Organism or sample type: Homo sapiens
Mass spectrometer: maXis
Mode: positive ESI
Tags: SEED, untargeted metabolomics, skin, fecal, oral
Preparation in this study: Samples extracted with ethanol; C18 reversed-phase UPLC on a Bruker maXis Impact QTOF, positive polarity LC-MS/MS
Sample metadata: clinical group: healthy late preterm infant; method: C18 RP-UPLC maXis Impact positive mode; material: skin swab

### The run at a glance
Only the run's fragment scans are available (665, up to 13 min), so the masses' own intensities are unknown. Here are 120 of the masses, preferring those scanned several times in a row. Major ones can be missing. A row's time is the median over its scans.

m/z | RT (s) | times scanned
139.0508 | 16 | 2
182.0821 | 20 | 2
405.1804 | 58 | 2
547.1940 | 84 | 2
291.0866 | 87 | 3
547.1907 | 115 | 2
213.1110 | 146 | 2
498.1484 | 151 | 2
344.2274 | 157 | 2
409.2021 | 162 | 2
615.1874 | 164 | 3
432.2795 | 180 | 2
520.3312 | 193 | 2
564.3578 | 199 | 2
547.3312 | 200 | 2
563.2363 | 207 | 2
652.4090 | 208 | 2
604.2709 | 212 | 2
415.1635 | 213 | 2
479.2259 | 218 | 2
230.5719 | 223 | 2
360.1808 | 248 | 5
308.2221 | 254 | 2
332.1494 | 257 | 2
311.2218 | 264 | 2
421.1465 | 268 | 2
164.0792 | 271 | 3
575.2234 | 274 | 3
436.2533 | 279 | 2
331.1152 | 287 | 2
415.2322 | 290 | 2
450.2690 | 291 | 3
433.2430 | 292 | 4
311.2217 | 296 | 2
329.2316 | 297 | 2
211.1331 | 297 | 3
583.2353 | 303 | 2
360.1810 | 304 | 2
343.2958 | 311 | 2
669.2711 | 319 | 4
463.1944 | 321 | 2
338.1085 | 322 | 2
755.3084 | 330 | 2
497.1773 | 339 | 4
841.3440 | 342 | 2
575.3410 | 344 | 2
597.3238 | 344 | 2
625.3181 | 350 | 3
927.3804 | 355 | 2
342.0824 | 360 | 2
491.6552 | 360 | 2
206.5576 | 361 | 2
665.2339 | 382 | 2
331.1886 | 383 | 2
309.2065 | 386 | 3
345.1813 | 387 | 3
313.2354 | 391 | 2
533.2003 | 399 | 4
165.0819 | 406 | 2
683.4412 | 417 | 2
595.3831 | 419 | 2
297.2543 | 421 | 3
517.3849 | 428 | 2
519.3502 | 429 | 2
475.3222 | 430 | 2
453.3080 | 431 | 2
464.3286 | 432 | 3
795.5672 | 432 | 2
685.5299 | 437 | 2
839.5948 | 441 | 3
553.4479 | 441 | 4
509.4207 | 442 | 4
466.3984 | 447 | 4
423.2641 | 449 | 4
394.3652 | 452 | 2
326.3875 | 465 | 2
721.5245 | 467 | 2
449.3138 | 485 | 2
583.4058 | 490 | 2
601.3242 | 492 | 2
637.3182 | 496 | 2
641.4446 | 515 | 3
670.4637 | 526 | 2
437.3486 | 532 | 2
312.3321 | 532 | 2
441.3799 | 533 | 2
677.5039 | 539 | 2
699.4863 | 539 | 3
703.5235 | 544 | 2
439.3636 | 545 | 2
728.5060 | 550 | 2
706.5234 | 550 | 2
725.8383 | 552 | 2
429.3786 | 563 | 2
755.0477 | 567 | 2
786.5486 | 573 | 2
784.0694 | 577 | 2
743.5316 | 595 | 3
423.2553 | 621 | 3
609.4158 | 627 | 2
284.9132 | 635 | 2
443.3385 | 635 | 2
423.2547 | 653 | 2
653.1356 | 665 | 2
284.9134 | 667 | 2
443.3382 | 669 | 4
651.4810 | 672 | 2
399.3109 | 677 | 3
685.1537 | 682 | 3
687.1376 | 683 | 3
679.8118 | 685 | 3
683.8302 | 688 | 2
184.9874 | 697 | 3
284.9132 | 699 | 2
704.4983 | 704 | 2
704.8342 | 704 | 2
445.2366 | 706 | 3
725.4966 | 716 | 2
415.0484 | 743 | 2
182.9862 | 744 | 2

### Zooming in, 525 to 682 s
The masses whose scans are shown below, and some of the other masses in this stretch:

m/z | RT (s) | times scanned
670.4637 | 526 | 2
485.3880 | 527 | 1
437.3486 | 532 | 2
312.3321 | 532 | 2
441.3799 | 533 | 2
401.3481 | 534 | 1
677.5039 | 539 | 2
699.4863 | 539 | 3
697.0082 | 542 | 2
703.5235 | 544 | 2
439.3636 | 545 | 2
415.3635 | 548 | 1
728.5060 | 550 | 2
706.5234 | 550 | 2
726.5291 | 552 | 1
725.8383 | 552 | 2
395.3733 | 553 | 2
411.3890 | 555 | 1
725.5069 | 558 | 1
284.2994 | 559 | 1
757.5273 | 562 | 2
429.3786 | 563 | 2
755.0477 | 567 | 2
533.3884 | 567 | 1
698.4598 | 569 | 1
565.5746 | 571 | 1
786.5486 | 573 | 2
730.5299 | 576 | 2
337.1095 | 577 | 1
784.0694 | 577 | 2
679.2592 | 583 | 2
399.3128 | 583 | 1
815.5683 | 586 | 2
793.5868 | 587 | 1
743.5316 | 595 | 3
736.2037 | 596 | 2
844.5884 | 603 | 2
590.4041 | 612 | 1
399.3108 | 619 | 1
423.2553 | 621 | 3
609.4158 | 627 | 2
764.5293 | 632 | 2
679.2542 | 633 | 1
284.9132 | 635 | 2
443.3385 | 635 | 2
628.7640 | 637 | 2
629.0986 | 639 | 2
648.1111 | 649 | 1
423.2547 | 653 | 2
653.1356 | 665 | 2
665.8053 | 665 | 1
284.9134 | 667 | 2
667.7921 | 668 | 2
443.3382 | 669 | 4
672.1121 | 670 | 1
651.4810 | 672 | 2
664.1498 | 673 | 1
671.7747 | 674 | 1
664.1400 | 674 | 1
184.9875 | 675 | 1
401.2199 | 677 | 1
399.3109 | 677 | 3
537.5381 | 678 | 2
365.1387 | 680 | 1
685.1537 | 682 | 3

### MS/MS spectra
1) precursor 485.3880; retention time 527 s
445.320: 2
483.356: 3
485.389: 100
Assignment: Ion formula probably C30H52NaO3+. The selected precursor is its M+2 isotope peak.

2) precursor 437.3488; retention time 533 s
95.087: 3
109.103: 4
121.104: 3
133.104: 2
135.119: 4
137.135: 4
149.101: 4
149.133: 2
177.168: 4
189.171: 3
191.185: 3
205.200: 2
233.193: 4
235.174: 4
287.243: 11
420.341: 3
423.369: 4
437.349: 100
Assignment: By mass alone: 137.135 C10H17+, 95.087 C7H11+. No confident formula. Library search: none.

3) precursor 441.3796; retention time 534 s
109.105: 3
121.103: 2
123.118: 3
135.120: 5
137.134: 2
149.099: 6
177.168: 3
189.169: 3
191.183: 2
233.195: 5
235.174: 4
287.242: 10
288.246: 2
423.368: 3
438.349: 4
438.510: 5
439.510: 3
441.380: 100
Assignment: Mass differences fit H2O to 423.368. By mass alone: 137.134 C10H17+, 123.118 C9H15+, 121.103 C9H13+. No confident formula. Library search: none.

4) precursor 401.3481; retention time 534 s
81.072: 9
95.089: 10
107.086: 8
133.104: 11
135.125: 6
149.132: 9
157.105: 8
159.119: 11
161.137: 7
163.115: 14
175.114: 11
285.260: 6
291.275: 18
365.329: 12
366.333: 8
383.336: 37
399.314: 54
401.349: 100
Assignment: Mass differences fit H2O to 383.336, 2 H2O to 365.329. No confident formula. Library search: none.

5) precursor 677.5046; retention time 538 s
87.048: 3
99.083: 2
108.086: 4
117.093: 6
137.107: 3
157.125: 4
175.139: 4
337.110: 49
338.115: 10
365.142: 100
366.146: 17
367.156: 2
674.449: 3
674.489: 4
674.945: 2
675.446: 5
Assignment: Ion formula probably C37H70N2NaO7+. This scan alone may not settle the call.

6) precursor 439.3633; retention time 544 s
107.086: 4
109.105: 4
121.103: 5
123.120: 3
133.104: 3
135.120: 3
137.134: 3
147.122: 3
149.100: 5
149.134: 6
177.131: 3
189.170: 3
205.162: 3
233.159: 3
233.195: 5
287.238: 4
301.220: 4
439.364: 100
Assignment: By mass alone: 149.134 C11H17+, 137.134 C10H17+, 121.103 C9H13+, 107.086 C8H11+. No confident formula. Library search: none.

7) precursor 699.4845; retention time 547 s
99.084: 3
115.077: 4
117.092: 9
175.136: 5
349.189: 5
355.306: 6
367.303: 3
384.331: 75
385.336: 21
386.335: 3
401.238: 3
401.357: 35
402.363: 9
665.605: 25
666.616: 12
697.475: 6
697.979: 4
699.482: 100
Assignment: Ion formula probably C38H69NO8P+. The selected precursor is its M+1 isotope peak.

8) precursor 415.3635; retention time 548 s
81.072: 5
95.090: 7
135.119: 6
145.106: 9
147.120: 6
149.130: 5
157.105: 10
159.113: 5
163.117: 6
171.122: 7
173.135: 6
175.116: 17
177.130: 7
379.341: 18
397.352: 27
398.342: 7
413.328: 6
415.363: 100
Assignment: Mass differences fit H2O to 397.352, 2 H2O to 379.341. By mass alone: 135.119 C10H15+, 81.072 C6H9+. No confident formula. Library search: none.

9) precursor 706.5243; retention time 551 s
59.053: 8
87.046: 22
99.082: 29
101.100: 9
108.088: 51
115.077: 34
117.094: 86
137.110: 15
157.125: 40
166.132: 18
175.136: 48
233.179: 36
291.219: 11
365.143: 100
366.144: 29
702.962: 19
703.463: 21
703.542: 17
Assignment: Ion formula probably C41H73NO6P+. Another ion of the same compound would help confirm this.

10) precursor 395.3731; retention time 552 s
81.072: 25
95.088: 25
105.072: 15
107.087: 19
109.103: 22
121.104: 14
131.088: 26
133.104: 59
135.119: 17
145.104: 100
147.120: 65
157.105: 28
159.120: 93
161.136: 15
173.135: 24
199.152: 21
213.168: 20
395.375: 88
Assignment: By mass alone: 109.103 C8H13+, 107.087 C8H11+, 95.088 C7H11+, 81.072 C6H9+. No confident formula. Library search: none.

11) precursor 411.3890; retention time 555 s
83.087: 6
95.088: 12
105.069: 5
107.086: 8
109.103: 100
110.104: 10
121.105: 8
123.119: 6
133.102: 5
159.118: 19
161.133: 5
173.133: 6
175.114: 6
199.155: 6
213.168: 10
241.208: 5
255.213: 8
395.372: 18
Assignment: Likely formula C26H50O3 ([M+H]+, ion C26H51O3+). This scan alone may not settle the call.
Peak assignments:
- 83.087: C6H11+
- 105.069: C8H9+
- 107.086: C8H11+
- 109.103: C8H13+
- 133.102: C10H13+
- 159.118: C12H15+
- 161.133: C12H17+
- 173.133: C13H17+

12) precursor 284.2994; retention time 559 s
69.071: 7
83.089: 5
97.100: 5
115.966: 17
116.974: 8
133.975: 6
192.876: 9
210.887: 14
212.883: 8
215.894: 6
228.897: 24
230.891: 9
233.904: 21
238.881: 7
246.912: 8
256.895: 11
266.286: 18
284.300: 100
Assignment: Reads as inorganic or metal-containing ion. This scan alone may not settle the call.

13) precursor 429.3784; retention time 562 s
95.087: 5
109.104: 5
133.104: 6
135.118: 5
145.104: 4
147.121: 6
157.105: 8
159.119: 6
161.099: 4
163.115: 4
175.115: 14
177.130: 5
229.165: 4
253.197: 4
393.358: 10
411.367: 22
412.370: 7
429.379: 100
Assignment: Ion formula C29H49O2+; adduct and structure open. This scan alone may not settle the call.

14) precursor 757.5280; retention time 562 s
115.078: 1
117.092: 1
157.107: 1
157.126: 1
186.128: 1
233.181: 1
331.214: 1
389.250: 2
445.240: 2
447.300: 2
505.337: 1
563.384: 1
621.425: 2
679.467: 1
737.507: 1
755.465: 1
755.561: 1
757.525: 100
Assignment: Ion formula probably C42H75N2NaO6P+. Another ion of the same compound would help confirm this.
Peak assignments:
- 117.092: C6H13O2+
- 186.128: C13H16N+
- 445.240: C19H39N2NaO6P+
- 757.525: C42H75N2NaO6P+ (precursor)

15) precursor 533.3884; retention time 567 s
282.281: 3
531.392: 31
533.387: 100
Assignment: Ion formula probably C30H54NaO6+. Another ion of the same compound would help confirm this.

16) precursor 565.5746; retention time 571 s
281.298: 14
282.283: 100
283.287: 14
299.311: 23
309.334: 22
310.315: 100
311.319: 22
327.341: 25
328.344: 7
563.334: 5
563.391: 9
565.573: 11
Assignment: Ion formula C36H73N2O2+; adduct and structure open. This scan alone may not settle the call.

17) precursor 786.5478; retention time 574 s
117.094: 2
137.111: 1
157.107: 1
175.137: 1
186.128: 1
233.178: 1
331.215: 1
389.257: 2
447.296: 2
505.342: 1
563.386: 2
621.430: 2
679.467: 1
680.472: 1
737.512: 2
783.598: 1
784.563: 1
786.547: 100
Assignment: A weak lead: PC O-36:6, C44H78NO7P, [M+Na]+. Another ion of the same compound would help confirm this.

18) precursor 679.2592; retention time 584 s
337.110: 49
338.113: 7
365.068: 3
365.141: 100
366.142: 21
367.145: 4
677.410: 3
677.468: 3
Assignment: Ranked ion formulas (unconfirmed): C33H43O15+, score 0.45; C31H44NaO15+, score 0.09. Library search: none.

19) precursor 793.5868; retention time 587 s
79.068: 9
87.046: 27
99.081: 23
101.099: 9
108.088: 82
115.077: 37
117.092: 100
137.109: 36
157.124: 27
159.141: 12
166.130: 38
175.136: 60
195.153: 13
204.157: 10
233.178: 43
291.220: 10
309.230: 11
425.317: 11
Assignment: By mass alone: 137.109 C8H13N2+, 115.077 C6H11O2+, 87.046 C4H7O2+. No confident formula. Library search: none.

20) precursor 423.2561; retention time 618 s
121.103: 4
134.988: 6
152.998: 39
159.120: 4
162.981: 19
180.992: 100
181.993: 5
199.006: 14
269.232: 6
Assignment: Likely formula C20H39O7P ([M+H]+, ion C20H40O7P+). This scan alone may not settle the call.
Peak assignments:
- 162.981: C4H4O5P+
- 180.992: C4H6O6P+
Chance of each structure for C20H39O7P [M+H]+:
- dibutyl 2-dibutoxyphosphorylbutanedioate, CCCCOC(=O)CC(C(=O)OCCCC)P(=O)(OCCCC)OCCCC: 0.30
- (1,4-dioctoxy-1,4-dioxobutan-2-yl)phosphonic acid, CCCCCCCCOC(=O)CC(C(=O)OCCCCCCCC)P(=O)(O)O: 0.11
- none of these: 0.59

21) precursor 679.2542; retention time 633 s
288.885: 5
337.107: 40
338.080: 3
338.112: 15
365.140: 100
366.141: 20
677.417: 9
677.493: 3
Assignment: Ranked ion formulas (unconfirmed): C40H39O10+, score 0.22. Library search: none.

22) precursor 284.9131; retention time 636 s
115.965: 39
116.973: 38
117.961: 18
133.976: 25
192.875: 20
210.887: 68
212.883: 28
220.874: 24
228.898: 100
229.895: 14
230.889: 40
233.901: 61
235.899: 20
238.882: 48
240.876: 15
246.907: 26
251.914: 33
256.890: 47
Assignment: Reads as inorganic or metal-containing ion.

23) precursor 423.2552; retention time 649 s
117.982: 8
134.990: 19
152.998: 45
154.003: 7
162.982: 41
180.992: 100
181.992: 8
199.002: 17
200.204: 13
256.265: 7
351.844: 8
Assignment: Ion formula probably C20H40O7P+. This scan alone may not settle the call. Much of the strong signal is not assigned to this ion.

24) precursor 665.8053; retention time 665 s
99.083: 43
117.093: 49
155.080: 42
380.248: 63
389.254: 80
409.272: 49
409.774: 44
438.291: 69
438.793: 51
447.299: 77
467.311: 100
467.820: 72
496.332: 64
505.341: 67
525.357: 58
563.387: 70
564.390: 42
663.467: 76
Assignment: By mass alone: 117.093 C6H13O2+. No confident formula. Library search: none.

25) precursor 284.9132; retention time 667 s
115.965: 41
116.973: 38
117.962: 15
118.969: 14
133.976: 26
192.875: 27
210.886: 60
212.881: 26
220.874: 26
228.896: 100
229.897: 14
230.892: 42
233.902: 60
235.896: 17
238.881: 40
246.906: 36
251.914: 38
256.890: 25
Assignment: Reads as inorganic or metal-containing ion.

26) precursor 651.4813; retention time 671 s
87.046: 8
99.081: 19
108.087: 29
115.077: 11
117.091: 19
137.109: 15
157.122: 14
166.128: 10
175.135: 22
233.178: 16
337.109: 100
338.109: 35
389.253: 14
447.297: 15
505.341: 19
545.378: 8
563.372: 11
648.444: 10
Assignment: By mass alone: 137.109 C8H13N2+, 87.046 C4H7O2+. No confident formula. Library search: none.

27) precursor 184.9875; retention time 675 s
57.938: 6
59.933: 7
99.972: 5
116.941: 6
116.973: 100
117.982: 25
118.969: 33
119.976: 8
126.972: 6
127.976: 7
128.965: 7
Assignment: Reads as inorganic or metal-containing ion.

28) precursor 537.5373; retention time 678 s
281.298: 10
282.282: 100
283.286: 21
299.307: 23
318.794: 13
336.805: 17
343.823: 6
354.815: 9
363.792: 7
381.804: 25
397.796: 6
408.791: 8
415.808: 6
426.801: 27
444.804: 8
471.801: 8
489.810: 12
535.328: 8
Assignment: [M+H]+ of C34H68N2O2; a weak lead is N-[2-(hexadecanoylamino)ethyl]hexadecanamide, CCCCCCCCCCCCCCCC(=O)NCCNC(=O)CCCCCCCCCCCCCCC or something close to it. Likely class: Fatty Acyls.
Peak assignments:
- 281.298: C18H37N2+
- 282.282: C18H36NO+
- 299.307: C18H39N2O+

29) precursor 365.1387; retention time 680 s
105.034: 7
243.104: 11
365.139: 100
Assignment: Ion formula C20H22NaO5+; adduct and structure open. This scan alone may not settle the call.
Peak assignments:
- 105.034: C7H5O+
- 243.104: C15H15O3+
- 365.139: C20H22NaO5+ (precursor)

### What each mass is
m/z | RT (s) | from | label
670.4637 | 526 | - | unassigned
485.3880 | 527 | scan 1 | perhaps an isotope peak of C30H52NaO3+
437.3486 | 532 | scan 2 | unassigned
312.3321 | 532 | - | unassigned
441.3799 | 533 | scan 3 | unassigned
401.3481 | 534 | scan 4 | unassigned
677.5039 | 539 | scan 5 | tentatively C37H70N2NaO7+
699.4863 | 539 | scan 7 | perhaps an isotope peak of C38H69NO8P+
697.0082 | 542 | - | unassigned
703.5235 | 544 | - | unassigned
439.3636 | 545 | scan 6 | unassigned
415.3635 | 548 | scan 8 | unassigned
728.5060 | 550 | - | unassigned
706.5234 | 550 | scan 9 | tentatively C41H73NO6P+
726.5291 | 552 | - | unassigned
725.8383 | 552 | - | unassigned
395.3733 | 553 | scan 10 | unassigned
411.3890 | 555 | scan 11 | probably C26H50O3 [M+H]+
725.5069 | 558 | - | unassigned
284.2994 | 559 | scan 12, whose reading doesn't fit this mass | unassigned
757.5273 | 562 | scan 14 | tentatively C42H75N2NaO6P+
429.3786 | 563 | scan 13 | probably C29H49O2+
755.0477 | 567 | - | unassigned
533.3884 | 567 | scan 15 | tentatively C30H54NaO6+
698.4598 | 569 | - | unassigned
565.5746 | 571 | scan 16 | probably C36H73N2O2+
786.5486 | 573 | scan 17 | tentatively PC O-36:6, C44H78NO7P [M+Na]+
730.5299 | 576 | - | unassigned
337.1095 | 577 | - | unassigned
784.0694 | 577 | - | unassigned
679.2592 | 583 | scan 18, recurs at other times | unassigned (perhaps background, or a peak's tail)
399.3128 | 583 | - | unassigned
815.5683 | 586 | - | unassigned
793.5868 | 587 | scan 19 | unassigned
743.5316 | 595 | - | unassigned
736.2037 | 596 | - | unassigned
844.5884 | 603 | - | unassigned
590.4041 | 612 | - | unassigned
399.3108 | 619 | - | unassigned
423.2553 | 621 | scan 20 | probably C20H39O7P [M+H]+
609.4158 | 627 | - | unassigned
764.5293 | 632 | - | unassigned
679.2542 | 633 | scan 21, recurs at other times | unassigned (perhaps background, or a peak's tail)
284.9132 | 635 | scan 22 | probably an inorganic or metal-containing ion
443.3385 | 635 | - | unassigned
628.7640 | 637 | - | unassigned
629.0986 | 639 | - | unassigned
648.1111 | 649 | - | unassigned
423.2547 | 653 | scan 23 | tentatively C20H40O7P+ (the spectrum may be mixed)
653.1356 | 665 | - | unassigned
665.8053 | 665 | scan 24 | unassigned
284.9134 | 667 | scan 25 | probably an inorganic or metal-containing ion
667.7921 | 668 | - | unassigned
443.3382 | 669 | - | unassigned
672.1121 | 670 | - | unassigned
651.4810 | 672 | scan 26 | unassigned
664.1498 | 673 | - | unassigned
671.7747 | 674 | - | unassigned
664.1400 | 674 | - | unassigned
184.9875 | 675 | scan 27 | probably an inorganic or metal-containing ion
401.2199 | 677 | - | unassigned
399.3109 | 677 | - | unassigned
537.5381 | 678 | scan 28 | tentatively N-[2-(hexadecanoylamino)ethyl]hexadecanamide or an isomer, C34H68N2O2 [M+H]+, usually a lab contaminant
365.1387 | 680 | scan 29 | probably C20H22NaO5+
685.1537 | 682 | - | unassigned